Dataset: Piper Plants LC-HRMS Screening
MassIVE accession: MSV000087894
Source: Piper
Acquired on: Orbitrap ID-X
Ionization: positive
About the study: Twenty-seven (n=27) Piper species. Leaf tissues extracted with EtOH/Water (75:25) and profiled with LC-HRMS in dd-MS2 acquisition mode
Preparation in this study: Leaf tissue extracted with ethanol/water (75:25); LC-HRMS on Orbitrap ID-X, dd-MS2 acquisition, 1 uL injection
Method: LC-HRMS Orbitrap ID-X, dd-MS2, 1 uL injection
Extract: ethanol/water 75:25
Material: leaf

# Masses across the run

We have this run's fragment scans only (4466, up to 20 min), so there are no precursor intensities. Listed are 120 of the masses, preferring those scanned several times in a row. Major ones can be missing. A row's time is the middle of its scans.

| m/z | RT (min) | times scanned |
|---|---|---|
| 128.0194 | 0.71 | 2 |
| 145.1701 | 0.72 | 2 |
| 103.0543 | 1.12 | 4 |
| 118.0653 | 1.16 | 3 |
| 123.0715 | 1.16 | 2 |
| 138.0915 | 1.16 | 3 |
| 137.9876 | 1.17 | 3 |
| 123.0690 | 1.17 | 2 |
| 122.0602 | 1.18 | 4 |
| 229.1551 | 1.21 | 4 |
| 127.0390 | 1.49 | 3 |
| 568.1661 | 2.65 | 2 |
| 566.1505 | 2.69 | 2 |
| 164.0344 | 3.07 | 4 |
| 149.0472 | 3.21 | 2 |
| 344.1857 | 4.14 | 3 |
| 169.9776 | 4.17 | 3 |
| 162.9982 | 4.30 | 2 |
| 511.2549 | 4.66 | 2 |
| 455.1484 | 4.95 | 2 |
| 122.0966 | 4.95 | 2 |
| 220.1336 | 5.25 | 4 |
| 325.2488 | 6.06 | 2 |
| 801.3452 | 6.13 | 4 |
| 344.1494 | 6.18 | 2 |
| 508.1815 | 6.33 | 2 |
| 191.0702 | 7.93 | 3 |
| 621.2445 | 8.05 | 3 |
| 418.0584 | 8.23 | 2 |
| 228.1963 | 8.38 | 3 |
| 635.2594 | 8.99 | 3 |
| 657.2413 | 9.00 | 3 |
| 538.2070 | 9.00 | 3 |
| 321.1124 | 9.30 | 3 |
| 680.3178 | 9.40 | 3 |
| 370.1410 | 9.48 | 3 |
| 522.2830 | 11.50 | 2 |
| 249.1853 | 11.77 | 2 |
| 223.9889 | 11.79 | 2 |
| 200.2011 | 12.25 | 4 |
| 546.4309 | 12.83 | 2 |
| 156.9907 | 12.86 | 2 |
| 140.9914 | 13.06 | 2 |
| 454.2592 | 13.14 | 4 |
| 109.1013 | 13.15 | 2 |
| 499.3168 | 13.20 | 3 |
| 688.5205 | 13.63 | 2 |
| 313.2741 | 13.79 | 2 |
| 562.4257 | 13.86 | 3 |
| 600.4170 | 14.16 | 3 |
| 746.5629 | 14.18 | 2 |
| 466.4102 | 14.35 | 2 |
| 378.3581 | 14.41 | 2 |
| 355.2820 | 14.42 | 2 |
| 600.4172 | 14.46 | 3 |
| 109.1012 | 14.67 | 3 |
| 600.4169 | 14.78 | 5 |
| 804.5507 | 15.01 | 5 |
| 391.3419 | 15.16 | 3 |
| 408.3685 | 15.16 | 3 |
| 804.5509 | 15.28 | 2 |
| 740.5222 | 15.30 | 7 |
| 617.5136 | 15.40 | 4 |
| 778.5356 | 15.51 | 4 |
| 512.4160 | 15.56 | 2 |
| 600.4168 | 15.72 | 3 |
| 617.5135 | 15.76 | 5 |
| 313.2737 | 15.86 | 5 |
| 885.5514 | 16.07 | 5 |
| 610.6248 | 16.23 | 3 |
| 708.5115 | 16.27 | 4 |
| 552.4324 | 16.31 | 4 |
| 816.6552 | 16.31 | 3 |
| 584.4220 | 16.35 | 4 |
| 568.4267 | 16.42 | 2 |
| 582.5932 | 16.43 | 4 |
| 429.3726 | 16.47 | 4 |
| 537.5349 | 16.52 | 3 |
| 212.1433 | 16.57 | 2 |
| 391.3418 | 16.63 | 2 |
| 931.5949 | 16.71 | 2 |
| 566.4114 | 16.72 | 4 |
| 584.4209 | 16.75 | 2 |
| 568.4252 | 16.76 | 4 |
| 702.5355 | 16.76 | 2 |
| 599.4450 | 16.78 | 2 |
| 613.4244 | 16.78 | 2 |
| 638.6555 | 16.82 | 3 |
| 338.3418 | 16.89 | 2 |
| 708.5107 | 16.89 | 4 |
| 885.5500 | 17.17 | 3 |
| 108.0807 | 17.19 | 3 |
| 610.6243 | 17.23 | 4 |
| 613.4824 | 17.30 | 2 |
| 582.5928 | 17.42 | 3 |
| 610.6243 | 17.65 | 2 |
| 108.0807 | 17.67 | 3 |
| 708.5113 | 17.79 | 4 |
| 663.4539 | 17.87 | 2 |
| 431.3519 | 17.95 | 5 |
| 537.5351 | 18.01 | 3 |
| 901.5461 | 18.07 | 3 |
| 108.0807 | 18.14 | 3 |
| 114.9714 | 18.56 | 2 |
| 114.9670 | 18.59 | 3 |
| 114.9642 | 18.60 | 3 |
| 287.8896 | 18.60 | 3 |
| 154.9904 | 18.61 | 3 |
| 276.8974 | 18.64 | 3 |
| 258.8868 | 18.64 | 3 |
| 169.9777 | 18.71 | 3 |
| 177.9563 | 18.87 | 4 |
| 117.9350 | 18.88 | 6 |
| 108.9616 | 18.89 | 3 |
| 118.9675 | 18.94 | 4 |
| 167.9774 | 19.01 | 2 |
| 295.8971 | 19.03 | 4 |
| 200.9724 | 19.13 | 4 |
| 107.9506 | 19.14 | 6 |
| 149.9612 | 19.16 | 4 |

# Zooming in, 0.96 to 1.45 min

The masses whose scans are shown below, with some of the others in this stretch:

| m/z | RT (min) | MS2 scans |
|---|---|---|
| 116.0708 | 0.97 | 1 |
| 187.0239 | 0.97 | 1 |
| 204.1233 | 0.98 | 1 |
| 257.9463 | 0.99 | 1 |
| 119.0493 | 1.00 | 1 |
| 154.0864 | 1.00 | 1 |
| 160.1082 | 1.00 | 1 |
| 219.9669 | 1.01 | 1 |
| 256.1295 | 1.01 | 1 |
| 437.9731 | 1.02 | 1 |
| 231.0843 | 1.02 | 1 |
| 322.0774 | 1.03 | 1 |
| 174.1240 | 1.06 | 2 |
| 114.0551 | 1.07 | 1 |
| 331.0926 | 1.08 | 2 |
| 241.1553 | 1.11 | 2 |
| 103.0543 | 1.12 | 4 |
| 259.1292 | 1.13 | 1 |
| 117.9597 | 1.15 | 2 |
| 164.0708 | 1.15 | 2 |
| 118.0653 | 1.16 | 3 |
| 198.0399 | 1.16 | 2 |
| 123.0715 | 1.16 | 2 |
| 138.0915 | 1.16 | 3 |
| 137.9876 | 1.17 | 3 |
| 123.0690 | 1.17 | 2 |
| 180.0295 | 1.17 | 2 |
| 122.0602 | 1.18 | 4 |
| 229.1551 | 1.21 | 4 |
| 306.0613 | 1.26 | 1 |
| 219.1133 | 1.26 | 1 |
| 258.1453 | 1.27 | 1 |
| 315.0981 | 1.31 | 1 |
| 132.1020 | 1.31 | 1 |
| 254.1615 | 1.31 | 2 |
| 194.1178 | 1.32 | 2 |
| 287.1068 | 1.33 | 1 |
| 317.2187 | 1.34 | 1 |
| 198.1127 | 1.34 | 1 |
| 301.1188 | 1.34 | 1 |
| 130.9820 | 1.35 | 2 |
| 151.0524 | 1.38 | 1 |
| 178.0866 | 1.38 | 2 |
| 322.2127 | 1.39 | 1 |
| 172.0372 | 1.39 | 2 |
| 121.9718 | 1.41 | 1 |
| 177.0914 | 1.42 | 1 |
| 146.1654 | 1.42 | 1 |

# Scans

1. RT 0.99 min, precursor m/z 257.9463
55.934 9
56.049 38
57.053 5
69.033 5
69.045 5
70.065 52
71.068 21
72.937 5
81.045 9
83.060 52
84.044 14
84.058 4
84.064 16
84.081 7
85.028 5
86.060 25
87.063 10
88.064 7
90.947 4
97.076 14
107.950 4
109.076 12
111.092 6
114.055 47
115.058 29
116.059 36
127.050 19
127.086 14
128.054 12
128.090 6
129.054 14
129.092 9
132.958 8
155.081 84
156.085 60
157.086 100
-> Likely inorganic or metal-containing ion. A better scan would help confirm this.

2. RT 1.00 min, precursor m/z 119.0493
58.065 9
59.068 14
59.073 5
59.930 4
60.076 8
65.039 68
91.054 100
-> Ion formula C8H7O+; adduct and structure open. May be an in-source fragment.
Peaks:
  91.054 C7H7+ (CO lost)
  65.039 C5H5+ (C3H2O lost)

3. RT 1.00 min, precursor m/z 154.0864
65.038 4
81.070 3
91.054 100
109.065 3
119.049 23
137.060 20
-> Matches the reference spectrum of Dopamine. Formula C8H11NO2, ion [M+H]+, structure NCCc1ccc(O)c(O)c1. Stereochemistry is not determined. Belongs to Benzenoids > Phenols.
Peaks:
  137.060 C8H9O2+ (NH3 lost)
  119.049 C8H7O+ (H2O + NH3 lost)
  109.065 C7H9O+ (CH3NO lost)
  91.054 C7H7+ benzyl/tropylium
  81.070 C6H9+ (C2H3NO2 lost)
  65.038 C5H5+ (C3H7NO2 lost)

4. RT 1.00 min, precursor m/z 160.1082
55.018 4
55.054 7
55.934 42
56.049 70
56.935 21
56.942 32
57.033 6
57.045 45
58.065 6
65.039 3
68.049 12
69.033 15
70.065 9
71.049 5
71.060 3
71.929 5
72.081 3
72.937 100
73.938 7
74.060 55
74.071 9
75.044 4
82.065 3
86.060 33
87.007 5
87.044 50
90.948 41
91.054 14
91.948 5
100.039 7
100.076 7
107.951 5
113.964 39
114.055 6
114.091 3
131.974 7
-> Likely formula C6H13N3O2 ([M+H]+, ion C6H14N3O2+). Some main peaks are unassigned, so the spectrum may be mixed.

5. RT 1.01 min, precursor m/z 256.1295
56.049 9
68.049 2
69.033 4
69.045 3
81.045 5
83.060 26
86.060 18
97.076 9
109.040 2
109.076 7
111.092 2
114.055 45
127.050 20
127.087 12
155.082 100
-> Likely formula C11H17N3O4 ([M+H]+, ion C11H18N3O4+). Class: Carboxylic acids and derivatives.
Peaks:
  155.082 C7H11N2O2+
  127.087 C6H11N2O+
  127.050 C5H7N2O2+
  114.055 C5H8NO2+
  109.076 C6H9N2+
  97.076 C5H9N2+
  86.060 C4H8NO+
  83.060 C4H7N2+
  81.045 C4H5N2+
  69.033 C4H5O+
  56.049 C3H6N+

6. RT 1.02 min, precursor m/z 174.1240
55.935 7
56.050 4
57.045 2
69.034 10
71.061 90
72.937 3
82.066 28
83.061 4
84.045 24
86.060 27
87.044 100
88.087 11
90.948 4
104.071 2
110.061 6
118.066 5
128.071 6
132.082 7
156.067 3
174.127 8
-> Likely formula C7H15N3O2 ([M+H]+, ion C7H16N3O2+). Class: Carboxylic acids and derivatives.
Chance of each structure for C7H15N3O2 [M+H]+:
  23% CN=C(NC)NCCCC(=O)O (in silico)
  77% not listed
Peaks:
  110.061 C6H8NO+
  88.087 C3H10N3+ (C4H6O2 lost)
  87.044 C4H7O2+ (C3H9N3 lost)
  86.060 C4H8NO+ (C3H8N2O lost)
  84.045 C4H6NO+ (C3H10N2O lost)
  82.066 C5H8N+ (C2H8N2O2 lost)
  71.061 C3H7N2+
  69.034 C4H5O+

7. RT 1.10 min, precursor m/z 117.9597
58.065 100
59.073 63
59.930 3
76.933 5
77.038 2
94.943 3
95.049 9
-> Unknown.

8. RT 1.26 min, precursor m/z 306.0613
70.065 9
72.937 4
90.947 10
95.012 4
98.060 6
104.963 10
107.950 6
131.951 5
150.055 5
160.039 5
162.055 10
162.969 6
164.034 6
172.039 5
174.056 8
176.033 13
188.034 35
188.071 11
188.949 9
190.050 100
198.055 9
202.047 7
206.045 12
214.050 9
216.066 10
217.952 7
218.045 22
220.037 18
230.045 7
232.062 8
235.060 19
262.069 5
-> Tentative composition C14H12NO7+.
Peaks:
  235.060 C12H11O5+ (C2HNO2 lost)
  230.045 C12H8NO4+ (C2H4O3 lost)
  220.037 C11H8O5+•
  218.045 C11H8NO4+ (C3H4O3 lost)
  214.050 C12H8NO3+ (C2H4O4 lost)
  206.045 C10H8NO4+
  198.055 C12H8NO2+
  190.050 C10H8NO3+
  188.071 C11H10NO2+
  188.034 C10H6NO3+
  176.033 C9H6NO3+
  172.039 C10H6NO2+
  164.034 C8H6NO3+
  162.055 C9H8NO2+
  160.039 C9H6NO2+
  150.055 C8H8NO2+

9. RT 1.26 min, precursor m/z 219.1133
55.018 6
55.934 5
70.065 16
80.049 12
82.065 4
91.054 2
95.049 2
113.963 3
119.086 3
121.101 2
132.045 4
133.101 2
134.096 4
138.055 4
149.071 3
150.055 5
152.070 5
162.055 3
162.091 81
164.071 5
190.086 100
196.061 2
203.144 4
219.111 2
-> Likely formula C12H14N2O2 ([M+H]+, ion C12H15N2O2+).
Peaks:
  219.111 C12H15N2O2+ (precursor)
  190.086 C11H12NO2+ (CH3N lost)
  164.071 C9H10NO2+ (C3H5N lost)
  162.091 C10H12NO+ (C2H3NO lost)
  152.070 C8H10NO2+ (C4H5N lost)
  150.055 C8H8NO2+ (C4H7N lost)
  138.055 C7H8NO2+ (C5H7N lost)
  132.045 C8H6NO+ (C4H9NO lost)
  82.065 C5H8N+
  80.049 C5H6N+
  70.065 C4H8N+
  55.018 C3H3O+

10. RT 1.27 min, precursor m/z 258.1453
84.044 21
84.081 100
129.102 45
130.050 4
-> Ion formula C11H20N3O4+; adduct and structure open. Class: Carboxylic acids and derivatives.
Peaks:
  129.102 C6H13N2O+
  84.081 C5H10N+
  84.044 C4H6NO+

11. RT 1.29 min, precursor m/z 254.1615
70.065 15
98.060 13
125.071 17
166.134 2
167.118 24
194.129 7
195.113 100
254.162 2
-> Likely formula C11H19N5O2 ([M+H]+, ion C11H20N5O2+). Class: Carboxylic acids and derivatives.
Chance of each structure for C11H19N5O2 [M+H]+:
  51% Verpacamide A, NC(N)=NCCCC1NC(=O)C2CCCN2C1=O
  49% not listed
Peaks:
  254.162 C11H20N5O2+ (precursor)
  195.113 C10H15N2O2+ (CH5N3 lost)
  194.129 C10H16N3O+ (CH4N2O lost)
  167.118 C9H15N2O+ (C2H5N3O lost)
  125.071 C6H9N2O+
  98.060 C5H8NO+
  70.065 C4H8N+

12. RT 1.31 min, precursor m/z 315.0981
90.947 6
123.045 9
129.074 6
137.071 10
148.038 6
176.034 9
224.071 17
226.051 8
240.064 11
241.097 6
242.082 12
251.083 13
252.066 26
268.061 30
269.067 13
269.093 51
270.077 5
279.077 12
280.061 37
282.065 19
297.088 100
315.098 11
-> Likely formula C16H14N2O5 ([M+H]+, ion C16H15N2O5+).
Peaks:
  315.098 C16H15N2O5+ (precursor)
  297.088 C16H13N2O4+ (H2O lost)
  280.061 C16H10NO4+ (H2O + NH3 lost)
  279.077 C16H11N2O3+ (2 H2O lost)
  252.066 C15H10NO3+ (CH5NO2 lost)
  241.097 C14H13N2O2+ (C2H2O3 lost)
  224.071 C14H10NO2+ (C2H5NO3 lost)
  176.034 C9H6NO3+
  148.038 C8H6NO2+
  137.071 C7H9N2O+
  123.045 C7H7O2+

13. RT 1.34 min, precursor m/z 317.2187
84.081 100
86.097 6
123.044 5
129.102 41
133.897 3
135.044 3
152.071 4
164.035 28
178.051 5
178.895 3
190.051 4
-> Likely formula C14H28N4O4 ([M+H]+, ion C14H29N4O4+).
Peaks:
  164.035 C8H6NO3+
  129.102 C6H13N2O+
  123.044 C7H7O2+
  86.097 C5H12N+
  84.081 C5H10N+

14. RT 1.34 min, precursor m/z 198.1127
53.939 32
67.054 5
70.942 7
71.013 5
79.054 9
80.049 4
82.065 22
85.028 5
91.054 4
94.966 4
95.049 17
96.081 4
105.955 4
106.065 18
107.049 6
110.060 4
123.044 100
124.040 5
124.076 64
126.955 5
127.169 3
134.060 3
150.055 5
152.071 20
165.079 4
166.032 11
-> Likely formula C10H15NO3 ([M+H]+, ion C10H16NO3+).
Peaks:
  152.071 C8H10NO2+ (C2H6O lost)
  150.055 C8H8NO2+
  124.076 C7H10NO+ (C3H6O2 lost)
  124.040 C6H6NO2+ (C4H10O lost)
  123.044 C7H7O2+ (C3H9NO lost)
  107.049 C7H7O+ (C3H9NO2 lost)
  106.065 C7H8N+ (C3H8O3 lost)
  96.081 C6H10N+
  95.049 C6H7O+
  91.054 C7H7+
  85.028 C4H5O2+
  82.065 C5H8N+
  79.054 C6H7+
  71.013 C3H3O2+
  67.054 C5H7+

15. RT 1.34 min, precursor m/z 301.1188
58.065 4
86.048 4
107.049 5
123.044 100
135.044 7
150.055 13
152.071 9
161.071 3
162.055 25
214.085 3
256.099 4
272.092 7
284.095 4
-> Likely formula C16H16N2O4 ([M+H]+, ion C16H17N2O4+).
Peaks:
  272.092 C15H14NO4+ (CH3N lost)
  162.055 C9H8NO2+
  152.071 C8H10NO2+
  150.055 C8H8NO2+
  135.044 C8H7O2+
  123.044 C7H7O2+
  107.049 C7H7O+
  58.065 C3H8N+

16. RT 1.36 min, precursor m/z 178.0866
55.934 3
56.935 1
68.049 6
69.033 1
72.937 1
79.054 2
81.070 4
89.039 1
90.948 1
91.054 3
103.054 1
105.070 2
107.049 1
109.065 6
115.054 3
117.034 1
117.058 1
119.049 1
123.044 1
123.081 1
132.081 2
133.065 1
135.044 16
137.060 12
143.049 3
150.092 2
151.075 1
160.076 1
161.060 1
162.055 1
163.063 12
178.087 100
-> Ion formula C10H12NO2+; adduct and structure open.
Peaks:
  178.087 C10H12NO2+ (precursor)
  163.063 C9H9NO2+•
  162.055 C9H8NO2+ (CH4 lost)
  161.060 C10H9O2+ (NH3 lost)
  160.076 C10H10NO+ (H2O lost)
  151.075 C9H11O2+ (HCN lost)
  150.092 C9H12NO+ (CO lost)
  143.049 C10H7O+ (H2O + NH3 lost)
  137.060 C8H9O2+ (C2H3N lost)
  135.044 C8H7O2+ (C2H5N lost)
  133.065 C9H9O+ (CH3NO lost)
  132.081 C9H10N+ (CH2O2 lost)
  123.044 C7H7O2+ (C3H5N lost)
  119.049 C8H7O+ (C2H5NO lost)
  117.034 C8H5O+ (C2H7NO lost)
  115.054 C9H7+ (CH5NO2 lost)
  109.065 C7H9O+ (C3H3NO lost)
  105.070 C8H9+ (C2H3NO2 lost)
  91.054 C7H7+ (C3H5NO2 lost)
  89.039 C7H5+ (C3H7NO2 lost)
  81.070 C6H9+ (C4H3NO2 lost)
  79.054 C6H7+ (C4H5NO2 lost)
  69.033 C4H5O+
  68.049 C4H6N+

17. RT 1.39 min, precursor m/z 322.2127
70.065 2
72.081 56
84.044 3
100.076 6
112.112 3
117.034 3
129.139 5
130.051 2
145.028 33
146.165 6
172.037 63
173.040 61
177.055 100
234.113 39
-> Likely formula C17H27N3O3 ([M+H]+, ion C17H28N3O3+).
Chance of each structure for C17H27N3O3 [M+H]+:
  18% COc1cc(C=CC(=O)NCCCNCCCCN)ccc1O (in silico)
  16% COc1cc(C=CC(=O)NCCCCNCCCN)ccc1O
  66% not listed
Peaks:
  234.113 C13H16NO3+ (C4H12N2 lost)
  177.055 C10H9O3+
  146.165 C7H20N3+
  145.028 C9H5O2+
  129.139 C7H17N2+
  100.076 C5H10NO+
  72.081 C4H10N+

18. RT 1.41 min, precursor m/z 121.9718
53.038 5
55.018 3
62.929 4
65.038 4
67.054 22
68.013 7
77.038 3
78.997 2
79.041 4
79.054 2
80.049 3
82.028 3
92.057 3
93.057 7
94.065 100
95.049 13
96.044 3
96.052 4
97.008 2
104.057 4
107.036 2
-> No annotation.

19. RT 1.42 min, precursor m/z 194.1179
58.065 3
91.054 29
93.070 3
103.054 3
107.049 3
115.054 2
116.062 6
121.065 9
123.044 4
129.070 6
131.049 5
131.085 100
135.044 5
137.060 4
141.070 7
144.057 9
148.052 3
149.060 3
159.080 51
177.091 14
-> Level 3: related to the [M+H]+ ion of Salsolinol, CC1NCCc2cc(O)c(O)cc21, with +CH2 (+14.0157 Da). Ion C11H16NO2+, neutral C11H15NO2. Suggests one more CH2 (methylated form or homolog). The scaffold is a hypothesis.
Peaks:
  177.091 C11H13O2+ (NH3 lost)
  159.080 C11H11O+ (H2O + NH3 lost)
  149.060 C9H9O2+ (C2H7N lost)
  141.070 C11H9+ (2 H2O + NH3 lost)
  137.060 C8H9O2+ (C3H7N lost)
  135.044 C8H7O2+ (C3H9N lost)
  131.085 C10H11+ (CH5NO2 lost)
  129.070 C10H9+
  123.044 C7H7O2+ (C4H9N lost)
  121.065 C8H9O+ (C3H7NO lost)
  115.054 C9H7+
  107.049 C7H7O+ (C4H9NO lost)
  93.070 C7H9+
  91.054 C7H7+

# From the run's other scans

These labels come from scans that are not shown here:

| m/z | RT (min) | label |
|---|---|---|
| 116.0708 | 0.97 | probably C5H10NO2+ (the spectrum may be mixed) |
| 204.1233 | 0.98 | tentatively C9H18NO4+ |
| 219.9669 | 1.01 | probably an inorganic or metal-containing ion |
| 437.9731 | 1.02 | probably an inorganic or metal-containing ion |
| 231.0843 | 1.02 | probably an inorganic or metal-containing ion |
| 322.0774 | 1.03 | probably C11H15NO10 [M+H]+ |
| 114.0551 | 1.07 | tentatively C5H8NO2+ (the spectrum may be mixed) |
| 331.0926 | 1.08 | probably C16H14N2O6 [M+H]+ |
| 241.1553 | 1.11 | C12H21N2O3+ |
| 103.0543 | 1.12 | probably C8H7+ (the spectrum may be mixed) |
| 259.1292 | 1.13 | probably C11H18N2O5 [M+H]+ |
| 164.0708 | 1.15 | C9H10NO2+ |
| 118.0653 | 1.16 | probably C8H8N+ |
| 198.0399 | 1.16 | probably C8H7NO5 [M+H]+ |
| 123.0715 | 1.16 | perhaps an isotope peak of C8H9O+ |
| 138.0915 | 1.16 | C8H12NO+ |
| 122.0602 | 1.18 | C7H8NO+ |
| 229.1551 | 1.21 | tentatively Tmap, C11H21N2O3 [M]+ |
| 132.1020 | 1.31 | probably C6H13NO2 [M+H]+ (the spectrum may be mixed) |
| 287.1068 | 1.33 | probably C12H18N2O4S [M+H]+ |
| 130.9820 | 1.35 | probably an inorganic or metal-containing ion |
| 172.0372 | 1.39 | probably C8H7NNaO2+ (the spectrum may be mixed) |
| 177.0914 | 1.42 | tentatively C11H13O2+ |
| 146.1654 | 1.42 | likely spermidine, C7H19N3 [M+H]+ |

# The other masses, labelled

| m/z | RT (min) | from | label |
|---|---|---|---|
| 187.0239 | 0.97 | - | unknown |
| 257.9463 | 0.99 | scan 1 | probably an inorganic or metal-containing ion |
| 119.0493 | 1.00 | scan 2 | C8H7O+ |
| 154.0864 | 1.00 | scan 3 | putatively Dopamine, C8H11NO2 [M+H]+ |
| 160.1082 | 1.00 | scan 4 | probably C6H13N3O2 [M+H]+ (the spectrum may be mixed) |
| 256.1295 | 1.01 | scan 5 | probably C11H17N3O4 [M+H]+ |
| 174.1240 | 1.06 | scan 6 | probably C7H15N3O2 [M+H]+ |
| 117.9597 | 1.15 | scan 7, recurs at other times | unknown (perhaps background, or a peak's tail) |
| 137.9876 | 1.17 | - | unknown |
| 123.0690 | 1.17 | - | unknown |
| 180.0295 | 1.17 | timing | probably [M+H-H2O]+ of the molecule that gives 198.0399 (C8H7NO5) |
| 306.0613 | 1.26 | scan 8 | tentatively C14H12NO7+ |
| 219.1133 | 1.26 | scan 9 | probably C12H14N2O2 [M+H]+ |
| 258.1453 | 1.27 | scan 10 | C11H20N3O4+ |
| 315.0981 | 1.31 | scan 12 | probably C16H14N2O5 [M+H]+ |
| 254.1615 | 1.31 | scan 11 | probably C11H19N5O2 [M+H]+ |
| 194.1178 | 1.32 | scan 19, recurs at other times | probably C11H15NO2 [M+H]+ (perhaps background, or a peak's tail) |
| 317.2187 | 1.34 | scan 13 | probably C14H28N4O4 [M+H]+ |
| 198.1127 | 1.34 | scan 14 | probably C10H15NO3 [M+H]+ |
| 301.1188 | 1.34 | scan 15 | probably C16H16N2O4 [M+H]+ |
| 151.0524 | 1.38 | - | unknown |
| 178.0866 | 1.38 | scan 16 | C10H12NO2+ |
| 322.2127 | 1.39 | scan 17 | probably C17H27N3O3 [M+H]+ |
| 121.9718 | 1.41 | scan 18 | unknown |

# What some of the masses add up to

- At 1.16 min, 2 masses probably come from one molecule, C8H7NO5: 198.0399 [M+H]+ and 180.0295 [M+H-H2O]+.